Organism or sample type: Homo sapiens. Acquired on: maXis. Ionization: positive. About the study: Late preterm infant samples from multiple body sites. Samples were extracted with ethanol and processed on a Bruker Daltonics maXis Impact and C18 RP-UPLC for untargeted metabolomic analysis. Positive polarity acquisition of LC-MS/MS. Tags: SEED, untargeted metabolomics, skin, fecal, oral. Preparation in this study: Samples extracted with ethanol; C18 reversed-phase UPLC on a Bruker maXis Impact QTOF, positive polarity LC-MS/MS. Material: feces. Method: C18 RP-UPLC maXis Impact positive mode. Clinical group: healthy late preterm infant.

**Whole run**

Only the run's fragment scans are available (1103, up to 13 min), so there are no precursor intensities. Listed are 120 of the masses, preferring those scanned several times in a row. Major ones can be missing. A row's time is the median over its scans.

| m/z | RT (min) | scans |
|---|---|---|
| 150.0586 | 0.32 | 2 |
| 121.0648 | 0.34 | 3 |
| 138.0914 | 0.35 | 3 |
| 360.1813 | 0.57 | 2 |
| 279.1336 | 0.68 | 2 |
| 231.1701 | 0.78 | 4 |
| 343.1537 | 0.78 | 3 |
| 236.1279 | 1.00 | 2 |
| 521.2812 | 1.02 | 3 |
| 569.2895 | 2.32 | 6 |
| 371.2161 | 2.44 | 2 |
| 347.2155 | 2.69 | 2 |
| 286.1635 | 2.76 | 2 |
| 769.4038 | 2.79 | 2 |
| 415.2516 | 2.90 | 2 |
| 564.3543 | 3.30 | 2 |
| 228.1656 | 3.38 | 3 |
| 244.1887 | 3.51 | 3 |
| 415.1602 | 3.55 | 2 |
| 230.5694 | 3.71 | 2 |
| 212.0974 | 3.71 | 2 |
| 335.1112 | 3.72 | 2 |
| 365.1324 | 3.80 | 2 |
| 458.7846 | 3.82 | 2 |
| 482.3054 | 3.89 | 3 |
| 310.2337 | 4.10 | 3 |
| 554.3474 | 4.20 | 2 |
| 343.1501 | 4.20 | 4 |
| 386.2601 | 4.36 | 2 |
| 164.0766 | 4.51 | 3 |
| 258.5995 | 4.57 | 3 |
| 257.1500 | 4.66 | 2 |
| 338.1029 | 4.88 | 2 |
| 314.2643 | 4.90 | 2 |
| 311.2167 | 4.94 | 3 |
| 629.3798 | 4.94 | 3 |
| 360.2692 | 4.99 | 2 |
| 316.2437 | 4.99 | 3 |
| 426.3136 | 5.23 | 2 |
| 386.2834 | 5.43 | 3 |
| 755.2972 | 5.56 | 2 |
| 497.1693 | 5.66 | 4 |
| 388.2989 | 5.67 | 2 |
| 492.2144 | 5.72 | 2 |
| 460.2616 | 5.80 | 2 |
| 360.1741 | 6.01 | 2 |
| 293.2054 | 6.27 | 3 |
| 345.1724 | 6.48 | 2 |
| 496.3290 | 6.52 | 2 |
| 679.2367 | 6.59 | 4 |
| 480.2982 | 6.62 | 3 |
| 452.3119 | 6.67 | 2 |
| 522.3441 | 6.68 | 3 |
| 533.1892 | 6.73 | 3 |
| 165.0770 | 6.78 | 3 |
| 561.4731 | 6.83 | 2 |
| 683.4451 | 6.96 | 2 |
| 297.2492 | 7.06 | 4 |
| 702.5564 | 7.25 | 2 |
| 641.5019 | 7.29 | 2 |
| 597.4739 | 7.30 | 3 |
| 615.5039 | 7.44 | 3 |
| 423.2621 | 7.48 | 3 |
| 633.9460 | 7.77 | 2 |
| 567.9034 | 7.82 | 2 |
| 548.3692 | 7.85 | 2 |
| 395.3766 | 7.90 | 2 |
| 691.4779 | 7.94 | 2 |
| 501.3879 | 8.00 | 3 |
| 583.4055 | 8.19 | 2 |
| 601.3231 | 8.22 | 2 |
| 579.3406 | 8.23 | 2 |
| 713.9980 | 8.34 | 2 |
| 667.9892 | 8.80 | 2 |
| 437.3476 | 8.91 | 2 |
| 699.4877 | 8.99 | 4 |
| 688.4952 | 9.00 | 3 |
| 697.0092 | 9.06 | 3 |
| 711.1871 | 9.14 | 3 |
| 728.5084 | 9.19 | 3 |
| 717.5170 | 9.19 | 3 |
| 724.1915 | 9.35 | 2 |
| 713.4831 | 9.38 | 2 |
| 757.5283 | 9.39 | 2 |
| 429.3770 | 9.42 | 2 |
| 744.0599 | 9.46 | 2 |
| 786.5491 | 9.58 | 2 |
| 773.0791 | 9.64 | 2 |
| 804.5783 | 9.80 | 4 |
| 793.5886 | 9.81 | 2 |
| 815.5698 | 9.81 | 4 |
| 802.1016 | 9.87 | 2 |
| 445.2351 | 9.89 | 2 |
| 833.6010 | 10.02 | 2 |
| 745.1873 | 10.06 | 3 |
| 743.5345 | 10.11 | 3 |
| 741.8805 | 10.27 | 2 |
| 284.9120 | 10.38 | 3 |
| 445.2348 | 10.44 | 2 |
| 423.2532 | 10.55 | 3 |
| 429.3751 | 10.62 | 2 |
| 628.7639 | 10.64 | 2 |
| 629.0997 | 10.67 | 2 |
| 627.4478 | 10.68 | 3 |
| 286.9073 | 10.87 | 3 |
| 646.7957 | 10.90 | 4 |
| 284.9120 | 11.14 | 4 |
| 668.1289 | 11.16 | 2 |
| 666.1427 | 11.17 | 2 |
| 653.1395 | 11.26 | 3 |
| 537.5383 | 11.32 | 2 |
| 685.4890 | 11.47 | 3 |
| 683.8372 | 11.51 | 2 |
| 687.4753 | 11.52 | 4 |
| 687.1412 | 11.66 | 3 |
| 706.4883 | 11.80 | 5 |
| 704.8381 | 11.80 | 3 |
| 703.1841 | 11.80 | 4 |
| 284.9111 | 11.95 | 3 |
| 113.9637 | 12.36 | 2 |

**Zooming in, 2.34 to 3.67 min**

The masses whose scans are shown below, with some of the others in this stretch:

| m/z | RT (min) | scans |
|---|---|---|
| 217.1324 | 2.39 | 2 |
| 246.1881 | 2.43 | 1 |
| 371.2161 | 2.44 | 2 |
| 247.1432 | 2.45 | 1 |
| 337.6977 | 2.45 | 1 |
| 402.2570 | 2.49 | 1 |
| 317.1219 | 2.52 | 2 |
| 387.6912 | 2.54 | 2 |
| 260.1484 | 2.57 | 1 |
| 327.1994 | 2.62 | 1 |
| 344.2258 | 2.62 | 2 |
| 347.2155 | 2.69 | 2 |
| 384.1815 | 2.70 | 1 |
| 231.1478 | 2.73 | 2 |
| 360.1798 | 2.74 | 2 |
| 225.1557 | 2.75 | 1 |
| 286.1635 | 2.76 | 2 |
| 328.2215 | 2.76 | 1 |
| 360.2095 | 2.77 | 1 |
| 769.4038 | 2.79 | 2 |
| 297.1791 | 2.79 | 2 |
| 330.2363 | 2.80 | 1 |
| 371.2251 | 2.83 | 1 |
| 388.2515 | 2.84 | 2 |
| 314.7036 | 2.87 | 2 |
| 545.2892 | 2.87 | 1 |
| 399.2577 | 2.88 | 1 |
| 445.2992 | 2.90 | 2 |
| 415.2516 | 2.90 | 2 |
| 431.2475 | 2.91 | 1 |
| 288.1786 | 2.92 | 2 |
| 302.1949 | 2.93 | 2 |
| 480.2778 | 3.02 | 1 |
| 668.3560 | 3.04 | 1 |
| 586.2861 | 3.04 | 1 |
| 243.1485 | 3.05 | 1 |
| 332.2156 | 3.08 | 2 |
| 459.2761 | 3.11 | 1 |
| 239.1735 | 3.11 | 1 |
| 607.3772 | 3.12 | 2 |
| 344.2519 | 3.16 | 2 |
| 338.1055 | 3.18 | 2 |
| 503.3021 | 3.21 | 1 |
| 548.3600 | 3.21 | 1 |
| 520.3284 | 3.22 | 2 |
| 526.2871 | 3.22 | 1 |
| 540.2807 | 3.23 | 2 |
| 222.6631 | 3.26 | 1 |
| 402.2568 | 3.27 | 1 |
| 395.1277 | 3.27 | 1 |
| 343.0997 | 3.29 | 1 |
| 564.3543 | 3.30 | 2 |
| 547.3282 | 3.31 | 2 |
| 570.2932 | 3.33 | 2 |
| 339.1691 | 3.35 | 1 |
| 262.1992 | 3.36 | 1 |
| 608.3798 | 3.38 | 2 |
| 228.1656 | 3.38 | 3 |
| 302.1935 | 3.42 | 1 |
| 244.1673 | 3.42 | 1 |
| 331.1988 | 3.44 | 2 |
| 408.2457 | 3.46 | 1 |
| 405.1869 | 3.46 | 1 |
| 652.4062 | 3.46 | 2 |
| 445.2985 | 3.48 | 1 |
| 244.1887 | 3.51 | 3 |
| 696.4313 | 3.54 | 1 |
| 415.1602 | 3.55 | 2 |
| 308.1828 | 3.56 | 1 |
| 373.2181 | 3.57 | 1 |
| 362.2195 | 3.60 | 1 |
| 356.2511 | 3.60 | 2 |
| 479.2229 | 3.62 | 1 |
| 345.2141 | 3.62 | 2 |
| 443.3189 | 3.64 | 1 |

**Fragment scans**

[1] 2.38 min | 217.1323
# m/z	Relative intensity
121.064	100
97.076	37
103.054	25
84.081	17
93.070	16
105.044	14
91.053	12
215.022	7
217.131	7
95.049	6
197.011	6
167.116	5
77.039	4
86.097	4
Ion formula C13H17N2O+; adduct and structure open.
Annotated peaks:
217.131: C13H17N2O+ precursor
167.116: C9H15N2O+ (C4H2 lost)
121.064: C8H9O+ (C5H8N2 lost)
105.044: C6H5N2+
103.054: C8H7+
97.076: C5H9N2+
95.049: C6H7O+
93.070: C7H9+
91.053: C7H7+
86.097: C5H12N+
84.081: C5H10N+
77.039: C6H5+

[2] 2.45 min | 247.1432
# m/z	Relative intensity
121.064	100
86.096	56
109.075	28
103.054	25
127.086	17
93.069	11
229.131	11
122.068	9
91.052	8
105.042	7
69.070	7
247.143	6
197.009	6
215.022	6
Ion formula C14H19N2O2+; adduct and structure open.
Annotated peaks:
247.143: C14H19N2O2+ precursor
229.131: C14H17N2O+ (H2O lost)
127.086: C6H11N2O+
121.064: C8H9O+
109.075: C6H9N2+
103.054: C8H7+
93.069: C7H9+
91.052: C7H7+
86.096: C5H12N+
69.070: C5H9+

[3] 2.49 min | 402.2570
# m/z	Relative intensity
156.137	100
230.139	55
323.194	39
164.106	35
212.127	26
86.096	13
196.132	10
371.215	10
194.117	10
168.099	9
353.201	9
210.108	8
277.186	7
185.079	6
Low-mass fragments fit 86.096 C5H12N+.

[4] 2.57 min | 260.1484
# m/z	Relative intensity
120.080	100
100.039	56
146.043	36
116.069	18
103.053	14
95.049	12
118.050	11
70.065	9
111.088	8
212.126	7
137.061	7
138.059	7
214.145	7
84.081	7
Likely formula C12H21NO5 ([M+H]+, ion C12H22NO5+). Class: Carboxylic acids and derivatives.
Annotated peaks:
214.145: C11H20NO3+ (CH2O2 lost)
212.126: C11H18NO3+ (CH4O2 lost)
146.043: C5H8NO4+
137.061: C8H9O2+
120.080: C8H10N+
118.050: C4H8NO3+
116.069: C5H10NO2+
103.053: C8H7+
100.039: C4H6NO2+
95.049: C6H7O+
84.081: C5H10N+
70.065: C4H8N+

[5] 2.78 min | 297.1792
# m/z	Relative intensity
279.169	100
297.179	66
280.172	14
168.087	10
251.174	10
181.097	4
Ion formula probably C15H25N2O4+.
Annotated peaks:
297.179: C15H25N2O4+ precursor
279.169: C15H23N2O3+ (H2O lost)
251.174: C14H23N2O2+ (CH2O2 lost)
181.097: C9H13N2O2+

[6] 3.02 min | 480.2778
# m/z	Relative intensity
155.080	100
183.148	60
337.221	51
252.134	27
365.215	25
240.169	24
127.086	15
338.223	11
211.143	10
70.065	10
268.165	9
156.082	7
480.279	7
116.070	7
[M+H]+ of C23H37N5O6; a weak lead is CCC(C)C(NC(=O)C1CCCN1C(=O)CNC(=O)C1CCCN1)C(=O)N1CCCC1C(=O)O or something close to it. Class: Polypeptides.
Annotated peaks:
480.279: C23H38N5O6+ precursor
365.215: C18H29N4O4+
337.221: C17H29N4O3+
268.165: C13H22N3O3+
252.134: C12H18N3O3+
240.169: C12H22N3O2+
211.143: C11H19N2O2+
183.148: C10H19N2O+
155.080: C7H11N2O2+
127.086: C6H11N2O+
116.070: C5H10NO2+
70.065: C4H8N+

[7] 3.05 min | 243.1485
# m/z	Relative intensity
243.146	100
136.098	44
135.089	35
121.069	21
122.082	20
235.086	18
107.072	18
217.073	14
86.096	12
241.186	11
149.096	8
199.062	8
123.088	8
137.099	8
Low-mass fragments fit 86.096 C5H12N+. Possible markers: 86.096 (leucine or isoleucine immonium).

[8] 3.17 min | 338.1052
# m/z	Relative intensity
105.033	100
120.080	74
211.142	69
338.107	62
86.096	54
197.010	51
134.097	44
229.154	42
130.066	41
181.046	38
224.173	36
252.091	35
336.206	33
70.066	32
Low-mass fragments fit 86.096 C5H12N+, 70.066 C4H8N+. Possible markers: 86.096 (leucine or isoleucine immonium), 70.066 (proline immonium).

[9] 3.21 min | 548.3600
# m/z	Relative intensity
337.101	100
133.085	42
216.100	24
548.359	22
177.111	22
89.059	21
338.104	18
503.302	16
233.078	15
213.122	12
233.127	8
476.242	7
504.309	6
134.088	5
Ion formula probably C24H54NO12+. Class: Organooxygen compounds.
Annotated peaks:
548.359: C24H54NO12+ precursor
503.302: C22H47O12+ (C2H7N lost)
233.078: C13H13O4+
216.100: C13H14NO2+
177.111: C8H17O4+
133.085: C6H13O3+
89.059: C4H9O2+

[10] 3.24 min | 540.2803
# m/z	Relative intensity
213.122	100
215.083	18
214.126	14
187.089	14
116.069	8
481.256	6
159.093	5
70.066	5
Likely formula C25H41N5O6S ([M+H]+, ion C25H42N5O6S+). Class: Polypeptides.
Annotated peaks:
213.122: C10H17N2O3+
187.089: C8H15N2OS+
159.093: C7H15N2S+
116.069: C5H10NO2+
70.066: C4H8N+

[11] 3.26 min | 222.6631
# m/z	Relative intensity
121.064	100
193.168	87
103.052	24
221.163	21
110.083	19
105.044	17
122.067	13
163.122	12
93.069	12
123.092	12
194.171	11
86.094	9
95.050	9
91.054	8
Not annotated.

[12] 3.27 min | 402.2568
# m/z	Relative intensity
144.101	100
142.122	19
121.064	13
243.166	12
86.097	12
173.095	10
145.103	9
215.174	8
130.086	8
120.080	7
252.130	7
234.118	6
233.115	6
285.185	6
Likely formula C19H35N3O6 ([M+H]+, ion C19H36N3O6+). A better scan would help confirm this.
Annotated peaks:
233.115: C9H17N2O5+
215.174: C11H23N2O2+
173.095: C12H13O+
144.101: C7H14NO2+
142.122: C8H16NO+
130.086: C6H12NO2+
121.064: C8H9O+
120.080: C8H10N+
86.097: C5H12N+

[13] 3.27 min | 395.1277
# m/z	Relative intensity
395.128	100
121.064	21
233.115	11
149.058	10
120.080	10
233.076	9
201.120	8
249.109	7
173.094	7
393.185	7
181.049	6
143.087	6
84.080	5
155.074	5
Mass differences fit C6H10O5 to 233.076. Low-mass fragments fit 84.080 C5H10N+. Possible markers: 84.080 (lysine or pipecolate immonium).

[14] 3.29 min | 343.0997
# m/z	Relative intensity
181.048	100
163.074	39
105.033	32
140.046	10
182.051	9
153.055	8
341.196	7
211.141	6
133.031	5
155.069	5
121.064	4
[M+H-H2O]+ of C15H20O10; a weak lead is COc1cc(C(=O)OCC2OC(O)C(O)C(O)C2O)cc(OC)c1O or something close to it.
Annotated peaks:
181.048: C9H9O4+
163.074: C10H11O2+
155.069: C8H11O3+
153.055: C8H9O3+
121.064: C8H9O+
105.033: C7H5O+
Ranked candidates for C15H20O10 [M+H-H2O]+:
COc1cc(C(=O)OCC2OC(O)C(O)C(O)C2O)cc(OC)c1O 42%
Benzoic acid + 1O, 2MeO, O-Hex, COc1cc(C(=O)OC2OC(CO)C(O)C(O)C2O)cc(OC)c1O 8%
COc1cc(C(=O)OC2C(O)OC(CO)C(O)C2O)cc(OC)c1O 3%
COc1cc(C(=O)OC2C(O)C(O)OC(CO)C2O)cc(OC)c1O (in silico) 3%
something else 44%

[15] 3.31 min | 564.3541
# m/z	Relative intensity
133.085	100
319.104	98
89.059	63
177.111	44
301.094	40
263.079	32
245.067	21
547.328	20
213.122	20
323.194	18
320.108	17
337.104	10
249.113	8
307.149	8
Likely dodecaethylene glycol, OCCOCCOCCOCCOCCOCCOCCOCCOCCOCCOCCOCCO (C24H50O13, [M+NH4]+).

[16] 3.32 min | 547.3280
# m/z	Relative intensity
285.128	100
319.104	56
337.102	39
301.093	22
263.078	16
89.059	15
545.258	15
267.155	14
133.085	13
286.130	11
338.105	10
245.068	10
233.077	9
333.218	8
Appears at about the same time as scan 15, and together they fit one molecule, C24H50O13, as [M+NH4]+ there and [M+H]+ here. So this ion is probably C24H51O13+.

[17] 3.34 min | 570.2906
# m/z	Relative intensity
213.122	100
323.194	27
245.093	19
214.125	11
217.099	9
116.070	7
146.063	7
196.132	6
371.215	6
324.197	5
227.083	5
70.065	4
Likely formula C26H43N5O7S ([M+H]+, ion C26H44N5O7S+).
Annotated peaks:
213.122: C10H17N2O3+
196.132: C11H18NO2+
146.063: C6H12NOS+
116.070: C5H10NO2+
70.065: C4H8N+

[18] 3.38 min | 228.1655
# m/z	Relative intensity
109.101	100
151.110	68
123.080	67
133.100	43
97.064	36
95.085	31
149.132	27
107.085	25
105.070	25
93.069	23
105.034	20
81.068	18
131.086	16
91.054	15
Likely formula C13H22O3 ([M+H]+, ion C13H23O3+). What was isolated is the M+1 isotope of that ion.

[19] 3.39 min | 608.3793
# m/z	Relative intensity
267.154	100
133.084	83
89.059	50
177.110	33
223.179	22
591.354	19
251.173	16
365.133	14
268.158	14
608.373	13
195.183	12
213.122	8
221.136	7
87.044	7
Ion formula C26H58NO14+; adduct and structure open. Class: Organooxygen compounds.
Annotated peaks:
591.354: C26H55O14+ (NH3 lost)
221.136: C10H21O5+
177.110: C8H17O4+
133.084: C6H13O3+
89.059: C4H9O2+
87.044: C4H7O2+

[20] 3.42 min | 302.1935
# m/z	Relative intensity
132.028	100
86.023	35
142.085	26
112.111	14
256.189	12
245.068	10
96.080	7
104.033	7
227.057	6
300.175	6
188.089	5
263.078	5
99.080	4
Ion formula probably C15H28NO5+.
Annotated peaks:
256.189: C14H26NO3+ (CH2O2 lost)
188.089: C8H14NO4+
142.085: C7H12NO2+
132.028: C4H6NO4+
112.111: C7H14N+
104.033: C3H6NO3+
99.080: C6H11O+
96.080: C6H10N+
86.023: C3H4NO2+

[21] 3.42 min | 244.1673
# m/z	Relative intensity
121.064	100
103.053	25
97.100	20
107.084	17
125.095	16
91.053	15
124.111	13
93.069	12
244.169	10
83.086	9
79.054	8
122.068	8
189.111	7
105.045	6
Ion formula C16H22NO+; adduct and structure open. Class: Phenols.
Annotated peaks:
244.169: C16H22NO+ precursor
125.095: C8H13O+
124.111: C8H14N+
121.064: C8H9O+
107.084: C8H11+
103.053: C8H7+
97.100: C7H13+
93.069: C7H9+
91.053: C7H7+
83.086: C6H11+
79.054: C6H7+

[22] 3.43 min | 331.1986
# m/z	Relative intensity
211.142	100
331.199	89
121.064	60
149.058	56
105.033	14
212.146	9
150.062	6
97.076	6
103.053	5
Likely formula C19H26N2O3 ([M+H]+, ion C19H27N2O3+).
Annotated peaks:
331.199: C19H27N2O3+ precursor
211.142: C11H19N2O2+
149.058: C9H9O2+
121.064: C8H9O+
105.033: C7H5O+
103.053: C8H7+
97.076: C5H9N2+

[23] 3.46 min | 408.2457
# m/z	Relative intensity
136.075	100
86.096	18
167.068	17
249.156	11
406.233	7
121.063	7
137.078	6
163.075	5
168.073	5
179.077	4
Likely formula C21H33N3O5 ([M+H]+, ion C21H34N3O5+). A better scan would help confirm this.
Annotated peaks:
163.075: C10H11O2+
136.075: C8H10NO+
121.063: C8H9O+
86.096: C5H12N+
Ranked candidates for C21H33N3O5 [M+H]+:
Tyr-Leu-Leu, CC(C)CC(NC(=O)C(CC(C)C)NC(=O)C(N)Cc1ccc(O)cc1)C(=O)O 16%
Neurotensin 11-13, CCC(C)C(NC(=O)C(N)Cc1ccc(O)cc1)C(=O)NC(CC(C)C)C(=O)O 10%
Tyr-Leu-Ile, CCC(C)C(NC(=O)C(CC(C)C)NC(=O)C(N)Cc1ccc(O)cc1)C(=O)O 4%
something else 70%

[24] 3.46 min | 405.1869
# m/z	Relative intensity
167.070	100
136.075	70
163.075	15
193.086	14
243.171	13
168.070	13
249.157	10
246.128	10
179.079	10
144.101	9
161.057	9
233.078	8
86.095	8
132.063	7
Ion formula probably C22H29O7+. A better scan would help confirm this.
Annotated peaks:
243.171: C17H23O+
233.078: C13H13O4+
193.086: C11H13O3+
167.070: C9H11O3+
163.075: C10H11O2+

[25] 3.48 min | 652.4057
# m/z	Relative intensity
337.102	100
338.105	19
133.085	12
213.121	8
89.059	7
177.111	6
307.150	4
Ion formula probably C28H62NO15+.

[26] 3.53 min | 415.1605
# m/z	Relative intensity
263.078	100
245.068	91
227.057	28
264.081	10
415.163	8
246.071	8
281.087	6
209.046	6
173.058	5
Ion formula probably C19H27O10+. May be an in-source fragment.

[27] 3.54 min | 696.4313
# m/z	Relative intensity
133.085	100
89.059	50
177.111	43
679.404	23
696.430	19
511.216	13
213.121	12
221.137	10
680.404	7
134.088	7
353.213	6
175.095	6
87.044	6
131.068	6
Likely HO-PEG15-OH, OCCOCCOCCOCCOCCOCCOCCOCCOCCOCCOCCOCCOCCOCCOCCO (C30H62O16, [M+NH4]+). A better scan would help confirm this.
Annotated peaks:
696.430: C30H66NO16+ precursor
680.404: C29H62NO16+ (CH4 lost)
679.404: C30H63O16+ (NH3 lost)
511.216: C18H39O16+
221.137: C10H21O5+ from *CCOCCOCCOCCOCCO
177.111: C8H17O4+ from *CCOCCOCCOCCO
175.095: C8H15O4+
133.085: C6H13O3+ from *CCOCCOCCO
131.068: C6H11O3+
89.059: C4H9O2+ from *CCOCCO
87.044: C4H7O2+
Ranked candidates for C30H62O16 [M+NH4]+:
HO-PEG15-OH, OCCOCCOCCOCCOCCOCCOCCOCCOCCOCCOCCOCCOCCOCCOCCO 75%
something else 25%

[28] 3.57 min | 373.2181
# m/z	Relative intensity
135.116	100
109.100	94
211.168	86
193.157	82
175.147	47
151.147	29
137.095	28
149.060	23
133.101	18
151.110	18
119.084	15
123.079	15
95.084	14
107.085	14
Likely formula C19H32O7 ([M+H]+, ion C19H33O7+). Class: Fatty Acyls.
Annotated peaks:
211.168: C13H23O2+
193.157: C13H21O+
175.147: C13H19+
151.147: C11H19+
151.110: C10H15O+
149.060: C9H9O2+
137.095: C9H13O+
135.116: C10H15+
133.101: C10H13+
123.079: C8H11O+
119.084: C9H11+
109.100: C8H13+
107.085: C8H11+
95.084: C7H11+
Ranked candidates for C19H32O7 [M+H]+:
CC1=CC(=O)CC(C)(C)C1CCC(C)OC1OC(CO)C(O)C(O)C1O 12%
something else 88%

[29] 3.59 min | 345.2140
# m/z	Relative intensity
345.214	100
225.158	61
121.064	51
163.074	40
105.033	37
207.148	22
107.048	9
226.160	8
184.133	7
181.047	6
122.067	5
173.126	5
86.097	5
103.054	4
Likely formula C20H28N2O3 ([M+H]+, ion C20H29N2O3+). A better scan would help confirm this.
Annotated peaks:
345.214: C20H29N2O3+ precursor
225.158: C12H21N2O2+
207.148: C12H19N2O+
184.133: C10H18NO2+
163.074: C10H11O2+
121.064: C8H9O+
107.048: C7H7O+
105.033: C7H5O+
103.054: C8H7+
86.097: C5H12N+

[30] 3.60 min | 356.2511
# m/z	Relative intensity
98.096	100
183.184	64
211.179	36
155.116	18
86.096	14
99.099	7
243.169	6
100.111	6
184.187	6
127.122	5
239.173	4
Ion formula probably C18H34N3O4+.
Annotated peaks:
243.169: C12H23N2O3+
239.173: C13H23N2O2+
211.179: C12H23N2O+
183.184: C11H23N2+
155.116: C8H15N2O+
127.122: C7H15N2+
100.111: C6H14N+
98.096: C6H12N+
86.096: C5H12N+

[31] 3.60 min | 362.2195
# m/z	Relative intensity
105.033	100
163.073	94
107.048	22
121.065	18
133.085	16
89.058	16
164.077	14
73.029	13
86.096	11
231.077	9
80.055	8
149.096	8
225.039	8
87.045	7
Low-mass fragments fit 89.058 C4H9O2+, 87.045 C4H7O2+, 86.096 C5H12N+, 73.029 C3H5O2+. Possible markers: 89.058 (polyethylene glycol unit).

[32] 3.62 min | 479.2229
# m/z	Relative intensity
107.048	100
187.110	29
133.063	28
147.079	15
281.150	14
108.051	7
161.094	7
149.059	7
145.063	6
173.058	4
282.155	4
[M+H]+ of C25H34O9; a weak lead is OCC1OC(OC(CCc2ccc(O)cc2)CC(O)CCc2ccc(O)cc2)C(O)C(O)C1O or something close to it.
Annotated peaks:
281.150: C19H21O2+
187.110: C13H15O+
173.058: C11H9O2+
161.094: C11H13O+
149.059: C9H9O2+
147.079: C10H11O+
145.063: C10H9O+
133.063: C9H9O+
107.048: C7H7O+
Ranked candidates for C25H34O9 [M+H]+:
OCC1OC(OC(CCc2ccc(O)cc2)CC(O)CCc2ccc(O)cc2)C(O)C(O)C1O 24%
something else 76%

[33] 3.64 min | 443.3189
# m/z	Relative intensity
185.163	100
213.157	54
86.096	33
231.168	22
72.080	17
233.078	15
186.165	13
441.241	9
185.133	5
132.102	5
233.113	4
Likely formula C22H42N4O5 ([M+H]+, ion C22H43N4O5+).
Annotated peaks:
233.113: C9H17N2O5+
233.078: C13H13O4+
231.168: C11H23N2O3+
213.157: C11H21N2O2+
185.163: C10H21N2O+
185.133: C14H17+
132.102: C6H14NO2+
86.096: C5H12N+
72.080: C4H10N+

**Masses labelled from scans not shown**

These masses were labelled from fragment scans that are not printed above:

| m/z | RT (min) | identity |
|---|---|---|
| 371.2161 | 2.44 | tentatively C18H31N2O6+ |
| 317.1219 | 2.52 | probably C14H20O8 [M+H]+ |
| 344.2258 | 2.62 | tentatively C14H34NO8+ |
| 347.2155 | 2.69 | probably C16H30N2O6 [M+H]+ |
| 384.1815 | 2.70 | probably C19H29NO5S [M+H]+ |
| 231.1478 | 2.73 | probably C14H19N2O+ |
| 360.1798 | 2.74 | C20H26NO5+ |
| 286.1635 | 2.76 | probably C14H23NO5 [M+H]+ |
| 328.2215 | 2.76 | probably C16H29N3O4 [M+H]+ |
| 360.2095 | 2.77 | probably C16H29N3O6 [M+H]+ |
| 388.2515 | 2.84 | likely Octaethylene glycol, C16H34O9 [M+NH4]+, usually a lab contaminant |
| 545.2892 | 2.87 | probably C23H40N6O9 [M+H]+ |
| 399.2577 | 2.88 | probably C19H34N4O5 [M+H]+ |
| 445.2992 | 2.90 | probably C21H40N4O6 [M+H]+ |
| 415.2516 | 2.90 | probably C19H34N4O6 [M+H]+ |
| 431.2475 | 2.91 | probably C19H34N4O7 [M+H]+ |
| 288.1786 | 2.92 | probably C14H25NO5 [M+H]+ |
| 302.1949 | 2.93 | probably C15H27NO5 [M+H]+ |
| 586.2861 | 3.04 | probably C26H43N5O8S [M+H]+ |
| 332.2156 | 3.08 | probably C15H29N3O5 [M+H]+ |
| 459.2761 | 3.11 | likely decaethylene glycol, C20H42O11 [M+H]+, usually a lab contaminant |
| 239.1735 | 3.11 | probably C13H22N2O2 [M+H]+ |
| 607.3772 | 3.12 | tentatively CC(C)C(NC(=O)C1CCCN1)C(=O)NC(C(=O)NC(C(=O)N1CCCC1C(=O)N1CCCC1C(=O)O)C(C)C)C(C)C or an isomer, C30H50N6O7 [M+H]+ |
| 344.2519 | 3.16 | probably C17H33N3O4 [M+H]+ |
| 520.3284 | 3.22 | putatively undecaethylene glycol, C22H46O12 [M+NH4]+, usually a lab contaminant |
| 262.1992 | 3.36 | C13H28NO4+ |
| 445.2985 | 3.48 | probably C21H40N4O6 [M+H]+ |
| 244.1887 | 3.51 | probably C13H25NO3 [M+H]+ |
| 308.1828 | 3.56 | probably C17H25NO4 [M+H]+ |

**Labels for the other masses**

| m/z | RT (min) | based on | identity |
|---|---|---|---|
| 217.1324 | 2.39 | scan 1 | C13H17N2O+ |
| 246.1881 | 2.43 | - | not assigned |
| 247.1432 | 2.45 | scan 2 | C14H19N2O2+ |
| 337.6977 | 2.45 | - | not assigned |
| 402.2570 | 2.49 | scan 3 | not assigned |
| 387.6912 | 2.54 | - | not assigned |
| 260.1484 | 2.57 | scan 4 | probably C12H21NO5 [M+H]+ |
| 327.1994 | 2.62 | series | probably an ethoxylated polymer, in a series with steps of C2H4O |
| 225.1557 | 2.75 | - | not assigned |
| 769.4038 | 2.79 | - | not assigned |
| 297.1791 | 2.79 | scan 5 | tentatively C15H25N2O4+ |
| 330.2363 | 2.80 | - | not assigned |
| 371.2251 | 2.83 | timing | probably [M+H]+ of the molecule that gives 388.2515 (likely Octaethylene glycol), usually a lab contaminant |
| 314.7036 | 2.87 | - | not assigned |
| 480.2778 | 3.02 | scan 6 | tentatively CCC(C)C(NC(=O)C1CCCN1C(=O)CNC(=O)C1CCCN1)C(=O)N1CCCC1C(=O)O or an isomer, C23H37N5O6 [M+H]+ |
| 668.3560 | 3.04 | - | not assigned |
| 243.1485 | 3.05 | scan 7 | not assigned |
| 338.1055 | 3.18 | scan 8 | not assigned |
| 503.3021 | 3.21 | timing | probably [M+H]+ of the molecule that gives 520.3284 (putatively undecaethylene glycol), usually a lab contaminant |
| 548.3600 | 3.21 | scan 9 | tentatively C24H54NO12+ |
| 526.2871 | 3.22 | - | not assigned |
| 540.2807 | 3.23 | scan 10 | probably C25H41N5O6S [M+H]+ |
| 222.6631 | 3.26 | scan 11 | not assigned |
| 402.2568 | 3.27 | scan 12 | probably C19H35N3O6 [M+H]+ |
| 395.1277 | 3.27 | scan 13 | not assigned |
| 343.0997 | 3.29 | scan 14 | tentatively COc1cc(C(=O)OCC2OC(O)C(O)C(O)C2O)cc(OC)c1O or an isomer, C15H20O10 [M+H-H2O]+ |
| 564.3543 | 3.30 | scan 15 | likely dodecaethylene glycol, C24H50O13 [M+NH4]+, usually a lab contaminant |
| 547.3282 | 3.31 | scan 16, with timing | probably [M+H]+ of the molecule that gives 564.3543 (likely dodecaethylene glycol), usually a lab contaminant |
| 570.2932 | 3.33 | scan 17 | probably C26H43N5O7S [M+H]+ |
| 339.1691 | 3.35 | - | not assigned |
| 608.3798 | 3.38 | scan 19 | C26H58NO14+, in a PEG-type series, so probably a contaminant |
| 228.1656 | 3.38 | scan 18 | perhaps an isotope peak of C13H23O3+ |
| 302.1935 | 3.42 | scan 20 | tentatively C15H28NO5+ |
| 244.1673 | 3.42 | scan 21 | C16H22NO+ |
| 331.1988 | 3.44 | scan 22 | probably C19H26N2O3 [M+H]+ |
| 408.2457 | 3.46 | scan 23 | probably C21H33N3O5 [M+H]+ |
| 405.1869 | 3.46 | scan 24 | tentatively C22H29O7+ |
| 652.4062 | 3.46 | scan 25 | tentatively C28H62NO15+, in a PEG-type series, so probably a contaminant |
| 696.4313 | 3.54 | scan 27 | likely HO-PEG15-OH, C30H62O16 [M+NH4]+, usually a lab contaminant |
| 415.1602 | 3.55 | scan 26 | tentatively C19H27O10+ |
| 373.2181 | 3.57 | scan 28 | probably C19H32O7 [M+H]+ |
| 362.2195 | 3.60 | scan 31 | not assigned |
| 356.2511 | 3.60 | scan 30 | tentatively C18H34N3O4+ |
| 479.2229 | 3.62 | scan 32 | tentatively OCC1OC(OC(CCc2ccc(O)cc2)CC(O)CCc2ccc(O)cc2)C(O)C(O)C1O or an isomer, C25H34O9 [M+H]+ |
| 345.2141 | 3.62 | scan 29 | probably C20H28N2O3 [M+H]+ |
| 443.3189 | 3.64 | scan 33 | probably C22H42N4O5 [M+H]+ |

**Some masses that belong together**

- At 2.84 min, 2 masses probably come from one molecule, likely Octaethylene glycol (C16H34O9), usually a lab contaminant: 388.2515 [M+NH4]+ and 371.2251 [M+H]+.
- At 3.22 min, 2 masses probably come from one molecule, putatively undecaethylene glycol (C22H46O12), usually a lab contaminant: 520.3284 [M+NH4]+ and 503.3021 [M+H]+.
- At 3.30 min, 2 masses probably come from one molecule, likely dodecaethylene glycol (C24H50O13), usually a lab contaminant: 564.3543 [M+NH4]+ and 547.3282 [M+H]+.